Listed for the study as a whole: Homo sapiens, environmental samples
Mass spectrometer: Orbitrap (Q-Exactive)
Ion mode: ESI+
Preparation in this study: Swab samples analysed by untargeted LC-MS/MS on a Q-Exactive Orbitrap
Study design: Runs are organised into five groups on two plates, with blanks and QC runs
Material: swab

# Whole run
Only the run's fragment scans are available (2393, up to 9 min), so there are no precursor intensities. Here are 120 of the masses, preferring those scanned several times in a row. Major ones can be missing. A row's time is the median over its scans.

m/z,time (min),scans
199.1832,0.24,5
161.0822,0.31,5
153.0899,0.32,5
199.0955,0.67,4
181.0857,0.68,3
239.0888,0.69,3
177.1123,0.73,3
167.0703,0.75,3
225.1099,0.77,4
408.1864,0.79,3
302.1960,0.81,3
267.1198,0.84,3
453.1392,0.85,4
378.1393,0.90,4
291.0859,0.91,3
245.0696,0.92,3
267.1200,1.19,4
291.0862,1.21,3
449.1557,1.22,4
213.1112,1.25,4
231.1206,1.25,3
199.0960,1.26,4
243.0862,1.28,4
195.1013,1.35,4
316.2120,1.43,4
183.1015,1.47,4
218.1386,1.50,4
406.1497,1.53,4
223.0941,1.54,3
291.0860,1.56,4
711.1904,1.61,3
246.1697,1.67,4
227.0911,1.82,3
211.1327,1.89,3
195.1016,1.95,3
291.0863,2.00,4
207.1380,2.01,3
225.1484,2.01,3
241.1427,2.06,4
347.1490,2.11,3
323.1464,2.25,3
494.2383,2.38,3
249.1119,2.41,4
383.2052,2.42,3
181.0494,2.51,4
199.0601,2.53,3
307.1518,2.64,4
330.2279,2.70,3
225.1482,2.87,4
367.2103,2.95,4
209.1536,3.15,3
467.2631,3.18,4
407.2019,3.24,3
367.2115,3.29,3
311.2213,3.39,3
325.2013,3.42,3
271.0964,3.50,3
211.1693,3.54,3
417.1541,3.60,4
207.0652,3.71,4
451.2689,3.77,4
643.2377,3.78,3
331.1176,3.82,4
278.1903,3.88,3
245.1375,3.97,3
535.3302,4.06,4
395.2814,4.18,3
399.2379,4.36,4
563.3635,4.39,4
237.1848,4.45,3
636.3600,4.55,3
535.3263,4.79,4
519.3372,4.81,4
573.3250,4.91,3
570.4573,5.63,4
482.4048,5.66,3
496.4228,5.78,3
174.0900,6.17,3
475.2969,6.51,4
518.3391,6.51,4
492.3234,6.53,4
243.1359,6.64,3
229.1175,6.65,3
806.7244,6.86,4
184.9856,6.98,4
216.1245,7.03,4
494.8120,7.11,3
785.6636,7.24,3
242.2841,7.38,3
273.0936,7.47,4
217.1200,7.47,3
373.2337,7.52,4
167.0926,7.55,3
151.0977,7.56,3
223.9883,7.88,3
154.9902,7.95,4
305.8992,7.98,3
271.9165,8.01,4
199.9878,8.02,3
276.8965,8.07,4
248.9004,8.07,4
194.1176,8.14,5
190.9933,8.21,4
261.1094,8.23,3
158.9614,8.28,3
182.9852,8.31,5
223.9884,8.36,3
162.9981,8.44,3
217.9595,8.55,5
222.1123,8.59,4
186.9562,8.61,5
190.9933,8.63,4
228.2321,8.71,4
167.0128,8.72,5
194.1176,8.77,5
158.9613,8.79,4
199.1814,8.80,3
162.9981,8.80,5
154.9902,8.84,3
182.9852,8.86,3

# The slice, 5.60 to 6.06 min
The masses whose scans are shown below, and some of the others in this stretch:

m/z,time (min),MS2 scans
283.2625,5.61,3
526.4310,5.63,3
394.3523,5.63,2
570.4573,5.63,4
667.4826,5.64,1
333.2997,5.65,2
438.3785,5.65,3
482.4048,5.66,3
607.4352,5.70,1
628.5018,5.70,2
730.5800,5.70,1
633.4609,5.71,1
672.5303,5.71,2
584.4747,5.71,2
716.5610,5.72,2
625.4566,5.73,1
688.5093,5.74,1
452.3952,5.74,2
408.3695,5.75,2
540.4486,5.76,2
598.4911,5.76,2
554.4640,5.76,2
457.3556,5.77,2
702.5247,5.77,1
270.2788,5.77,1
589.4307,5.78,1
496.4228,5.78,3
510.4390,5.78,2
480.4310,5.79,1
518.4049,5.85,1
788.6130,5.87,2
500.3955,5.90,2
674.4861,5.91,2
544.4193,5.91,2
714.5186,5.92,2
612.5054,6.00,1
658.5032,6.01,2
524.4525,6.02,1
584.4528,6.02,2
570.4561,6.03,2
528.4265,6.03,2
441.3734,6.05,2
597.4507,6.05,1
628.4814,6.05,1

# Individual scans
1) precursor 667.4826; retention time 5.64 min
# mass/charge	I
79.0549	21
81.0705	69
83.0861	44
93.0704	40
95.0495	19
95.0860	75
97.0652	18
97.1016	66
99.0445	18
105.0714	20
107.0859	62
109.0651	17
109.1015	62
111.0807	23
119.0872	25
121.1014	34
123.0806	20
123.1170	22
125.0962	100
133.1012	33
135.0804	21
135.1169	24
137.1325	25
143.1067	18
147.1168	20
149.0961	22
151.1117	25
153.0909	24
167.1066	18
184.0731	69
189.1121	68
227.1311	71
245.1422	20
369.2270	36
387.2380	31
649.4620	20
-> Fragments with one fitting formula: 151.1117 C10H15O+, 147.1168 C11H15+, 143.1067 C8H15O2+, 137.1325 C10H17+, 135.1169 C10H15+, 123.1170 C9H15+, 111.0807 C7H11O+, 109.1015 C8H13+, 109.0651 C7H9O+, 107.0859 C8H11+, 99.0445 C5H7O2+, 97.1016 C7H13+, 97.0652 C6H9O+, 95.0860 C7H11+, 95.0495 C6H7O+, 93.0704 C7H9+, 83.0861 C6H11+, 81.0705 C6H9+, 79.0549 C6H7+.

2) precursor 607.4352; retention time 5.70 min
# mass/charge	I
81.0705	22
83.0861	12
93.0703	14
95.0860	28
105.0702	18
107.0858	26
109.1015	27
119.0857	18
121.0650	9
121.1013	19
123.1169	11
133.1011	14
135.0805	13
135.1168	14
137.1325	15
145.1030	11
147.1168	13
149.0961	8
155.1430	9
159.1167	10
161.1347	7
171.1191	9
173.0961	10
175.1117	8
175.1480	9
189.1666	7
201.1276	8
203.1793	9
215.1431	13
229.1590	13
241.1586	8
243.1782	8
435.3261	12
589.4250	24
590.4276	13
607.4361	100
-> Ion formula probably C39H59O5+. This ion alone may not settle the call. Estimated probability 0.67.
Assigned peaks: 607.4361: precursor; 589.4250: C39H57O4+ (loss of H2O); 435.3261: C30H43O2+; 241.1586: C17H21O+; 229.1590: C16H21O+; 215.1431: C15H19O+; 203.1793: C15H23+; 201.1276: C14H17O+; 175.1480: C13H19+; 175.1117: C12H15O+; 173.0961: C12H13O+; 159.1167: C12H15+; 155.1430: C10H19O+; 147.1168: C11H15+; 137.1325: C10H17+; 135.1168: C10H15+; 123.1169: C9H15+; 121.0650: C8H9O+; 119.0857: C9H11+; 109.1015: C8H13+; 107.0858: C8H11+; 105.0702: C8H9+; 95.0860: C7H11+; 93.0703: C7H9+; 83.0861: C6H11+; 81.0705: C6H9+

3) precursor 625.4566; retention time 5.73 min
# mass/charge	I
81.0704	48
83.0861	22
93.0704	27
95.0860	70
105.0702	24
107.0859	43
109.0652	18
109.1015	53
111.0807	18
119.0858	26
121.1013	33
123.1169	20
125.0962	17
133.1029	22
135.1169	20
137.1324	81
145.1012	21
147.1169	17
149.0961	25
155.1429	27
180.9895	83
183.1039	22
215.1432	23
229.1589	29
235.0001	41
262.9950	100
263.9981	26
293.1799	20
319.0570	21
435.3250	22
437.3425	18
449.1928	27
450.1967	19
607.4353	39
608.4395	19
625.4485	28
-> Fragments with one fitting formula: 147.1169 C11H15+, 145.1012 C11H13+, 137.1324 C10H17+, 135.1169 C10H15+, 123.1169 C9H15+, 119.0858 C9H11+, 111.0807 C7H11O+, 109.1015 C8H13+, 109.0652 C7H9O+, 107.0859 C8H11+, 105.0702 C8H9+, 95.0860 C7H11+, 93.0704 C7H9+, 83.0861 C6H11+, 81.0704 C6H9+.

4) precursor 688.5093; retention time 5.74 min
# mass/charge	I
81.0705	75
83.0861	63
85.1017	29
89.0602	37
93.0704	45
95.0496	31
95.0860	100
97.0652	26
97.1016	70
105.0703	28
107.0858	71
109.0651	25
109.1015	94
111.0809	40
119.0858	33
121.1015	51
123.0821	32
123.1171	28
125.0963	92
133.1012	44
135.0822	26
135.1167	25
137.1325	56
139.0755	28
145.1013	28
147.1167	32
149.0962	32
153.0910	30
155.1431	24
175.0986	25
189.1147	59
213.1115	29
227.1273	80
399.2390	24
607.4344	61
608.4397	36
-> Fragments with one fitting formula: 155.1431 C10H19O+, 147.1167 C11H15+, 145.1013 C11H13+, 137.1325 C10H17+, 135.1167 C10H15+, 123.1171 C9H15+, 119.0858 C9H11+, 111.0809 C7H11O+, 109.1015 C8H13+, 109.0651 C7H9O+, 107.0858 C8H11+, 105.0703 C8H9+, 97.1016 C7H13+, 97.0652 C6H9O+, 95.0860 C7H11+, 95.0496 C6H7O+, 93.0704 C7H9+, 89.0602 C4H9O2+, 85.1017 C6H13+, 83.0861 C6H11+, 81.0705 C6H9+.

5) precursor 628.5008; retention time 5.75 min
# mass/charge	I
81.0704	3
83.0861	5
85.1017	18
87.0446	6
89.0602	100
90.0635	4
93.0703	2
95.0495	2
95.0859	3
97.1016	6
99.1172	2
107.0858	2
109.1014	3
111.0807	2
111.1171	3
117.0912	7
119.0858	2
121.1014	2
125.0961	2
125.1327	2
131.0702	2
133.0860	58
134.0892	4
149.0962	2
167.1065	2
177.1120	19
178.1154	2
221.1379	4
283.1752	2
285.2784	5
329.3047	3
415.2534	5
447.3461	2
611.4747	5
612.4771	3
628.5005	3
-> Tentatively CCCCCCCCCCCCCCOCCOCCOCCOCCOCCOCCOCCOCCOCCO or a related isomer (C32H66O10, [M+NH4]+). Estimated probability 0.68.
Assigned peaks: 628.5005: precursor; 611.4747: C32H67O10+ (loss of NH3); 415.2534: C18H39O10+; 285.2784: C18H37O2+; 177.1120: C8H17O4+; 117.0912: C6H13O2+; 97.1016: C7H13+; 89.0602: C4H9O2+; 87.0446: C4H7O2+; 85.1017: C6H13+; 83.0861: C6H11+

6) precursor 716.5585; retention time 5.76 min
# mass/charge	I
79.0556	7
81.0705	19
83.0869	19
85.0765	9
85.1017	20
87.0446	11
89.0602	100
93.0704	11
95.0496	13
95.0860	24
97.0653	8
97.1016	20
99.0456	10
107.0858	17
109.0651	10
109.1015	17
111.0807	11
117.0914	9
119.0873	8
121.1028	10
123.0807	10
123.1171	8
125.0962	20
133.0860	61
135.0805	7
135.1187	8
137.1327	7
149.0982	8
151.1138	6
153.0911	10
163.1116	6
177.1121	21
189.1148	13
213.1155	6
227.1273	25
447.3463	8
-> Fragments with one fitting formula: 137.1327 C10H17+, 123.1171 C9H15+, 117.0914 C6H13O2+, 111.0807 C7H11O+, 109.1015 C8H13+, 109.0651 C7H9O+, 107.0858 C8H11+, 97.1016 C7H13+, 97.0653 C6H9O+, 95.0860 C7H11+, 95.0496 C6H7O+, 93.0704 C7H9+, 89.0602 C4H9O2+, 87.0446 C4H7O2+, 85.1017 C6H13+, 85.0765 C4H9N2+, 81.0705 C6H9+.

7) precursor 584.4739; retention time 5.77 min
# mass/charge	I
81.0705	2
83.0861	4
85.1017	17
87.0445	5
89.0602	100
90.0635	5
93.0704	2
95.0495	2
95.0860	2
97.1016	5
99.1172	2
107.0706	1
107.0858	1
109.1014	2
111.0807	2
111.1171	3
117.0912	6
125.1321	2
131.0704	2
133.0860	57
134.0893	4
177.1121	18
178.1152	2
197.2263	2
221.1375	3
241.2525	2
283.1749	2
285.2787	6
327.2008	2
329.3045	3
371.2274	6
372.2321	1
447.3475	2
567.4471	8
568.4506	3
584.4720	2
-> Tentatively CCCCCCCCCCCCCCOCCOCCOCCOCCOCCOCCOCCOCCO or a related isomer (C30H62O9, [M+NH4]+). Estimated probability 0.65. Class: Organooxygen compounds.
Assigned peaks: 584.4720: precursor; 567.4471: C30H63O9+ (loss of NH3); 371.2274: C16H35O9+; 285.2787: C18H37O2+; 177.1121: C8H17O4+; 117.0912: C6H13O2+; 97.1016: C7H13+; 89.0602: C4H9O2+; 87.0445: C4H7O2+; 85.1017: C6H13+; 83.0861: C6H11+

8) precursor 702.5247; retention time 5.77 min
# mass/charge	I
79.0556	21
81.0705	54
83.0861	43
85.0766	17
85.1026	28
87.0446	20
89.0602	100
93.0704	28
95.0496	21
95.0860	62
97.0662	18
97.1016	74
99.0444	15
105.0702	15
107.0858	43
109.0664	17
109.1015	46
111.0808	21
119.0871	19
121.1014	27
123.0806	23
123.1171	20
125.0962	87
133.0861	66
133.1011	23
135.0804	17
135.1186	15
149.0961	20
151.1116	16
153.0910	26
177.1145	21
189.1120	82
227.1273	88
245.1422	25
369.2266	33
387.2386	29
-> Fragments with one fitting formula: 123.1171 C9H15+, 111.0808 C7H11O+, 109.1015 C8H13+, 107.0858 C8H11+, 105.0702 C8H9+, 99.0444 C5H7O2+, 97.1016 C7H13+, 95.0860 C7H11+, 95.0496 C6H7O+, 93.0704 C7H9+, 89.0602 C4H9O2+, 87.0446 C4H7O2+, 85.0766 C4H9N2+, 83.0861 C6H11+, 81.0705 C6H9+.

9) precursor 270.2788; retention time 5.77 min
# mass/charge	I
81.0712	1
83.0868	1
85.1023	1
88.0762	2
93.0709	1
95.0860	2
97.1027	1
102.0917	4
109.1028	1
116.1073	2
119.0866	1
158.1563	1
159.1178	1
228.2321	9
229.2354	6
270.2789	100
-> C17H36NO+; most likely C17H35NO as [M+H]+. No structure assigned. A better scan would help confirm this. Estimated probability 0.91.
Assigned peaks: 270.2789: precursor; 228.2321: C14H30NO+ (loss of C3H6); 116.1073: C6H14NO+; 102.0917: C5H12NO+; 95.0860: C7H11+; 93.0709: C7H9+; 88.0762: C4H10NO+
Candidates for C17H35NO [M+H]+, with the chance of each: N-octylnonanamide, CCCCCCCCNC(=O)CCCCCCCC (29%); 7-methyl-N-octyloctanamide, CCCCCCCCNC(=O)CCCCCC(C)C (3%); not listed (68%)

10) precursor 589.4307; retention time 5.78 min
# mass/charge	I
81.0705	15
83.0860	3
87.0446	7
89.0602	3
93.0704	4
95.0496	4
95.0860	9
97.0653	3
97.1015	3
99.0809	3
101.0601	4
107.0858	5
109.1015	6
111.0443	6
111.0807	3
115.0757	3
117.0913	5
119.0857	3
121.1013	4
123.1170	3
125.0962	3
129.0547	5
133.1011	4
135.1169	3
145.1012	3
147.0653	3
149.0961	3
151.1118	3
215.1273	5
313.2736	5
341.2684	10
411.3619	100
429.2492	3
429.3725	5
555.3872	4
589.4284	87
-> Appears at about the same time as scan 7, and together they fit one molecule, C30H62O9, as [M+NH4]+ there and [M+Na]+ here. The ion is then C30H62NaO9+.
Assigned peaks: 589.4284: precursor; 313.2736: C19H37O3+; 215.1273: C11H19O4+; 129.0547: C6H9O3+; 117.0913: C6H13O2+; 111.0443: C6H7O2+; 109.1015: C8H13+; 107.0858: C8H11+; 95.0860: C7H11+; 87.0446: C4H7O2+; 81.0705: C6H9+

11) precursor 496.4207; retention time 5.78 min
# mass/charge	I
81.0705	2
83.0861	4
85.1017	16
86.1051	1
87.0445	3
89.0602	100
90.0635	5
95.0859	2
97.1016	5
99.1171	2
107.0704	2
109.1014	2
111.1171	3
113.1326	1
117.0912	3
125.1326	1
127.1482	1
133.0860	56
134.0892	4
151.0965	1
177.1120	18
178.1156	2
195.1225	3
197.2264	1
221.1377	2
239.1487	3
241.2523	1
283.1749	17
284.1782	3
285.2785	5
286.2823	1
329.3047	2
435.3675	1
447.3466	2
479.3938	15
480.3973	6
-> C26H58NO7+; most likely C26H54O7 as [M+NH4]+. No structure assigned. Estimated probability 0.87.
Assigned peaks: 479.3938: C26H55O7+ (loss of NH3); 283.1749: C12H27O7+; 97.1016: C7H13+; 85.1017: C6H13+; 83.0861: C6H11+

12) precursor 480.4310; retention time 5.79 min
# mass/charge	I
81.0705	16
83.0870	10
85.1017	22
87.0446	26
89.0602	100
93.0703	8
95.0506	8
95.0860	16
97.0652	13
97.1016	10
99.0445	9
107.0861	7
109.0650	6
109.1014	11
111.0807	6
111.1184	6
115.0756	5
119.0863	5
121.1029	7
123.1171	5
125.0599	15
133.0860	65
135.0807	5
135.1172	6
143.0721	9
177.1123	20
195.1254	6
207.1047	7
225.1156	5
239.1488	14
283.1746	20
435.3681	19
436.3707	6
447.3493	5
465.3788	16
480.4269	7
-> Fragments with one fitting formula: 135.1172 C10H15+, 125.0599 C7H9O2+, 111.0807 C7H11O+, 109.1014 C8H13+, 109.0650 C7H9O+, 107.0861 C8H11+, 99.0445 C5H7O2+, 97.1016 C7H13+, 97.0652 C6H9O+, 95.0860 C7H11+, 93.0703 C7H9+, 89.0602 C4H9O2+, 87.0446 C4H7O2+, 85.1017 C6H13+, 81.0705 C6H9+.

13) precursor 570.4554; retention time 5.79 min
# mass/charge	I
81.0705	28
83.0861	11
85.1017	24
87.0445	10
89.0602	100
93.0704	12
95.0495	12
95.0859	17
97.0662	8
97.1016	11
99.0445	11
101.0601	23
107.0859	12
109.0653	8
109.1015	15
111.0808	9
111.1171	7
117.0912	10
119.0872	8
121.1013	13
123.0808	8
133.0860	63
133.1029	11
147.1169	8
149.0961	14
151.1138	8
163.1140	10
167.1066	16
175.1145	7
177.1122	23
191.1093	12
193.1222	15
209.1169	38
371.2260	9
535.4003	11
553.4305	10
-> C29H64NO9+; most likely C29H60O9 as [M+NH4]+. No structure assigned. A better scan would help confirm this. Estimated probability 0.70.
Assigned peaks: 553.4305: C29H61O9+ (loss of NH3); 371.2260: C16H35O9+; 209.1169: C12H17O3+; 193.1222: C12H17O2+; 177.1122: C8H17O4+; 167.1066: C10H15O2+; 147.1169: C11H15+; 117.0912: C6H13O2+; 111.1171: C8H15+; 111.0808: C7H11O+; 109.1015: C8H13+; 109.0653: C7H9O+; 107.0859: C8H11+; 101.0601: C5H9O2+; 99.0445: C5H7O2+; 97.1016: C7H13+; 95.0859: C7H11+; 95.0495: C6H7O+; 93.0704: C7H9+; 89.0602: C4H9O2+; 87.0445: C4H7O2+; 85.1017: C6H13+; 83.0861: C6H11+; 81.0705: C6H9+

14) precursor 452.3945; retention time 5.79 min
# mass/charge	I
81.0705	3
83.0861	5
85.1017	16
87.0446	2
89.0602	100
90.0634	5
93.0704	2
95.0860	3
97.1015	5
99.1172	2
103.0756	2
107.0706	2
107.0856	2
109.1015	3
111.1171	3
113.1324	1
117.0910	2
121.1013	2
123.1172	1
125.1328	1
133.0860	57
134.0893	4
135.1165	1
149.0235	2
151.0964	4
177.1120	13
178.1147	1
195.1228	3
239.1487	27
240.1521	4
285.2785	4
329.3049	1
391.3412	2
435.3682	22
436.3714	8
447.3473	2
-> Tentatively CCCCCCCCCCCCCCOCCOCCOCCOCCOCCO or a related isomer (C24H50O6, [M+NH4]+). Estimated probability 0.54.
Assigned peaks: 435.3682: C24H51O6+ (loss of NH3); 239.1487: C10H23O6+; 97.1015: C7H13+; 85.1017: C6H13+; 83.0861: C6H11+

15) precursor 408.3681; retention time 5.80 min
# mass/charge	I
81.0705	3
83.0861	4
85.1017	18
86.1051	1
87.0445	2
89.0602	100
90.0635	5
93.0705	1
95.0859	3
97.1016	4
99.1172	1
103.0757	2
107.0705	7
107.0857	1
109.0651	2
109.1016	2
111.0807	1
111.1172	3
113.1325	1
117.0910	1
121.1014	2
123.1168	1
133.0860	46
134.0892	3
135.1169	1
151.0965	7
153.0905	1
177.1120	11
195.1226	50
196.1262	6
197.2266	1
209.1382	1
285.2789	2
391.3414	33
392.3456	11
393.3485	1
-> Tentatively 2-[2-[2-(2-tetradecoxyethoxy)ethoxy]ethoxy]ethanol, CCCCCCCCCCCCCCOCCOCCOCCOCCO or a related isomer (C22H46O5, [M+NH4]+). Estimated probability 0.69.
Assigned peaks: 391.3414: C22H47O5+ (loss of NH3); 195.1226: C8H19O5+; 151.0965: C6H15O4+; 107.0705: C4H11O3+; 97.1016: C7H13+; 85.1017: C6H13+

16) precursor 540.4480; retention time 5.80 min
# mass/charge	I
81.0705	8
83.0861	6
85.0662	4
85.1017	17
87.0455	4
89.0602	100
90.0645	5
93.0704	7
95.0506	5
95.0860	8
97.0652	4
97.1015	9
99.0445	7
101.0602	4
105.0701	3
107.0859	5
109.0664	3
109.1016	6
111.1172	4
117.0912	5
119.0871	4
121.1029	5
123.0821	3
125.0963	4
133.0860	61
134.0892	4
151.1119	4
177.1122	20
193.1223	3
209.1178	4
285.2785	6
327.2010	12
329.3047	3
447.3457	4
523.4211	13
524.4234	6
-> Tentatively CCCCCCCCCCCCCCOCCOCCOCCOCCOCCOCCOCCO or a related isomer (C28H58O8, [M+NH4]+). A better scan would help confirm this. Estimated probability 0.51.
Assigned peaks: 523.4211: C28H59O8+ (loss of NH3); 327.2010: C14H31O8+; 285.2785: C18H37O2+; 117.0912: C6H13O2+; 109.1016: C8H13+; 107.0859: C8H11+; 101.0602: C5H9O2+; 99.0445: C5H7O2+; 97.1015: C7H13+; 95.0860: C7H11+; 93.0704: C7H9+; 85.1017: C6H13+; 83.0861: C6H11+; 81.0705: C6H9+
Candidates for C28H58O8 [M+NH4]+, with the chance of each: CCCCCCCCCCCCCCOCCOCCOCCOCCOCCOCCOCCO (13%); CCCCCCCCCCCCOCC(C)OCC(C)OCCOCCOCCOCCOCCO (5%); not listed (82%)

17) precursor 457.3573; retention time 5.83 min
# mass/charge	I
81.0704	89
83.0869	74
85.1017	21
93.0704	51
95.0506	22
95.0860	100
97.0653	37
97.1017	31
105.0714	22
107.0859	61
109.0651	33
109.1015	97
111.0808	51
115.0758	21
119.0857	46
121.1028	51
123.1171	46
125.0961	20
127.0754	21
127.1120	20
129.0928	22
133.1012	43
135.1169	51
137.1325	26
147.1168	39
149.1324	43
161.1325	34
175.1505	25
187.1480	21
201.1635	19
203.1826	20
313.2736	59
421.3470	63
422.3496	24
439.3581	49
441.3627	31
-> Fragments with one fitting formula: 161.1325 C12H17+, 149.1324 C11H17+, 147.1168 C11H15+, 137.1325 C10H17+, 135.1169 C10H15+, 127.1120 C8H15O+, 127.0754 C7H11O2+, 123.1171 C9H15+, 119.0857 C9H11+, 115.0758 C6H11O2+, 111.0808 C7H11O+, 109.1015 C8H13+, 109.0651 C7H9O+, 107.0859 C8H11+, 97.1017 C7H13+, 97.0653 C6H9O+, 95.0860 C7H11+, 93.0704 C7H9+, 85.1017 C6H13+, 81.0704 C6H9+.

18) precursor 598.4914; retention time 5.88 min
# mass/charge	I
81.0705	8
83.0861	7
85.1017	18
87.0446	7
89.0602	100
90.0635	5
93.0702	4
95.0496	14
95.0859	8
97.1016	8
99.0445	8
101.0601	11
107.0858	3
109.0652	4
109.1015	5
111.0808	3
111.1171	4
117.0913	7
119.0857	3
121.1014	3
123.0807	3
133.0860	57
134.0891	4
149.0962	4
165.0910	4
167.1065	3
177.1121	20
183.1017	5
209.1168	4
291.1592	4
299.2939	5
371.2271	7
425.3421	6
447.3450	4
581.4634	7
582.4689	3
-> Tentatively CCCCCCCCCCCCCCCOCCOCCOCCOCCOCCOCCOCCOCCO or a related isomer (C31H64O9, [M+NH4]+). Estimated probability 0.64.
Assigned peaks: 581.4634: C31H65O9+ (loss of NH3); 371.2271: C16H35O9+; 299.2939: C19H39O2+; 209.1168: C12H17O3+; 183.1017: C10H15O3+; 165.0910: C10H13O2+; 117.0913: C6H13O2+; 111.1171: C8H15+; 109.1015: C8H13+; 101.0601: C5H9O2+; 99.0445: C5H7O2+; 97.1016: C7H13+; 95.0859: C7H11+; 95.0496: C6H7O+; 87.0446: C4H7O2+; 85.1017: C6H13+; 83.0861: C6H11+; 81.0705: C6H9+

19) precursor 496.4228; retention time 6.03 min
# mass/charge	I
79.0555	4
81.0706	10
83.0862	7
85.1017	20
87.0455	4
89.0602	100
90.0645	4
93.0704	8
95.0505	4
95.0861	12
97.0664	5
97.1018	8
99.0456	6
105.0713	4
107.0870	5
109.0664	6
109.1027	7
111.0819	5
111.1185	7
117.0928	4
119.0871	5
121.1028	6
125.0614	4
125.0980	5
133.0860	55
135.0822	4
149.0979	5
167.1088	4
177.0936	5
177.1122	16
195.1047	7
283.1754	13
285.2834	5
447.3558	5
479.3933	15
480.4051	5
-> Tentatively 3,6,9,12,15,18-Hexaoxadotriacontan-1-ol, CCCCCCCCCCCCCCOCCOCCOCCOCCOCCOCCO or a related isomer (C26H54O7, [M+NH4]+). Estimated probability 0.55. Class: Organooxygen compounds.
Assigned peaks: 479.3933: C26H55O7+ (loss of NH3); 283.1754: C12H27O7+; 97.1018: C7H13+; 95.0861: C7H11+; 93.0704: C7H9+; 85.1017: C6H13+; 83.0862: C6H11+; 81.0706: C6H9+

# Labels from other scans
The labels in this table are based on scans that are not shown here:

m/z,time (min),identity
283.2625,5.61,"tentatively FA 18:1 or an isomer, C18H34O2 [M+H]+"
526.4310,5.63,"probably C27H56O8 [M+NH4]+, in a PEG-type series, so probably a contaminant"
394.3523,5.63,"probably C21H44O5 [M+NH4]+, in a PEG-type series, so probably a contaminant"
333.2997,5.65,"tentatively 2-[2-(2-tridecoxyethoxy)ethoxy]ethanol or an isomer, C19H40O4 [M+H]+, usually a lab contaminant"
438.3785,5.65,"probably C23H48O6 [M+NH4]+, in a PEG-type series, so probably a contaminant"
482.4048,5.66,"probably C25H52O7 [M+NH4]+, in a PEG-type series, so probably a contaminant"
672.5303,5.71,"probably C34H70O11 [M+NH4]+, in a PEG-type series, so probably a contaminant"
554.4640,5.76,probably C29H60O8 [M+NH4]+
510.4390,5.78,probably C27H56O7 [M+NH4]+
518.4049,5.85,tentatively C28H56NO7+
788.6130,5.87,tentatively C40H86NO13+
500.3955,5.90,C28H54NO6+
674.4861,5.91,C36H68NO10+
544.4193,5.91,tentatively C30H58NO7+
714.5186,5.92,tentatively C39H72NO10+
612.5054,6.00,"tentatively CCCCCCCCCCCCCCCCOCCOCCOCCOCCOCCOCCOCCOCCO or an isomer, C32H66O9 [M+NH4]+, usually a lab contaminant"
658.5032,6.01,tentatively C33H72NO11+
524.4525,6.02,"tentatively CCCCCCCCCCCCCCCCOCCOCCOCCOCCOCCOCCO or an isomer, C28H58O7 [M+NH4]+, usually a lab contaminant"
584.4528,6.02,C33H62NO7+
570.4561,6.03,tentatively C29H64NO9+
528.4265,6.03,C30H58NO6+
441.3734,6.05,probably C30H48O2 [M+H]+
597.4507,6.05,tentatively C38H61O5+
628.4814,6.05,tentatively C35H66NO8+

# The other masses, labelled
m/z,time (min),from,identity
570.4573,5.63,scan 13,"probably C29H60O9 [M+NH4]+, in a PEG-type series, so probably a contaminant"
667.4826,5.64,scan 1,unlabelled
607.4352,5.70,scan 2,tentatively C39H59O5+
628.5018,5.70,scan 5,"tentatively CCCCCCCCCCCCCCOCCOCCOCCOCCOCCOCCOCCOCCOCCO or an isomer, C32H66O10 [M+NH4]+, usually a lab contaminant"
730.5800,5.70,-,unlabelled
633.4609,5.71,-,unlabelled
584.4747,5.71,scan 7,"tentatively CCCCCCCCCCCCCCOCCOCCOCCOCCOCCOCCOCCOCCO or an isomer, C30H62O9 [M+NH4]+, usually a lab contaminant"
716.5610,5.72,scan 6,unlabelled
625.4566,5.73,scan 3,unlabelled
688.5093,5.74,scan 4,unlabelled
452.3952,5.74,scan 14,"tentatively CCCCCCCCCCCCCCOCCOCCOCCOCCOCCO or an isomer, C24H50O6 [M+NH4]+, usually a lab contaminant"
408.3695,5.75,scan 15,"tentatively 2-[2-[2-(2-tetradecoxyethoxy)ethoxy]ethoxy]ethanol or an isomer, C22H46O5 [M+NH4]+, usually a lab contaminant"
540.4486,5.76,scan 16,"tentatively CCCCCCCCCCCCCCOCCOCCOCCOCCOCCOCCOCCO or an isomer, C28H58O8 [M+NH4]+, usually a lab contaminant"
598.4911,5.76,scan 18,"tentatively CCCCCCCCCCCCCCCOCCOCCOCCOCCOCCOCCOCCOCCO or an isomer, C31H64O9 [M+NH4]+, usually a lab contaminant"
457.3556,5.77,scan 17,unlabelled
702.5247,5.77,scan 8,unlabelled
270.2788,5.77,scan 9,probably C17H35NO [M+H]+
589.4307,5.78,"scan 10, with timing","probably [M+Na]+ of the molecule that gives 584.4747 (tentatively CCCCCCCCCCCCCCOCCOCCOCCOCCOCCOCCOCCOCCO or an isomer), usually a lab contaminant"
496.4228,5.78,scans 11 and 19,"tentatively 3,6,9,12,15,18-Hexaoxadotriacontan-1-ol or an isomer, C26H54O7 [M+NH4]+, usually a lab contaminant"
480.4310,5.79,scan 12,unlabelled

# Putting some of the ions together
- At 5.71 min, 2 masses probably come from one molecule, tentatively CCCCCCCCCCCCCCOCCOCCOCCOCCOCCOCCOCCOCCO or an isomer (C30H62O9), usually a lab contaminant: 584.4747 [M+NH4]+ and 589.4307 [M+Na]+.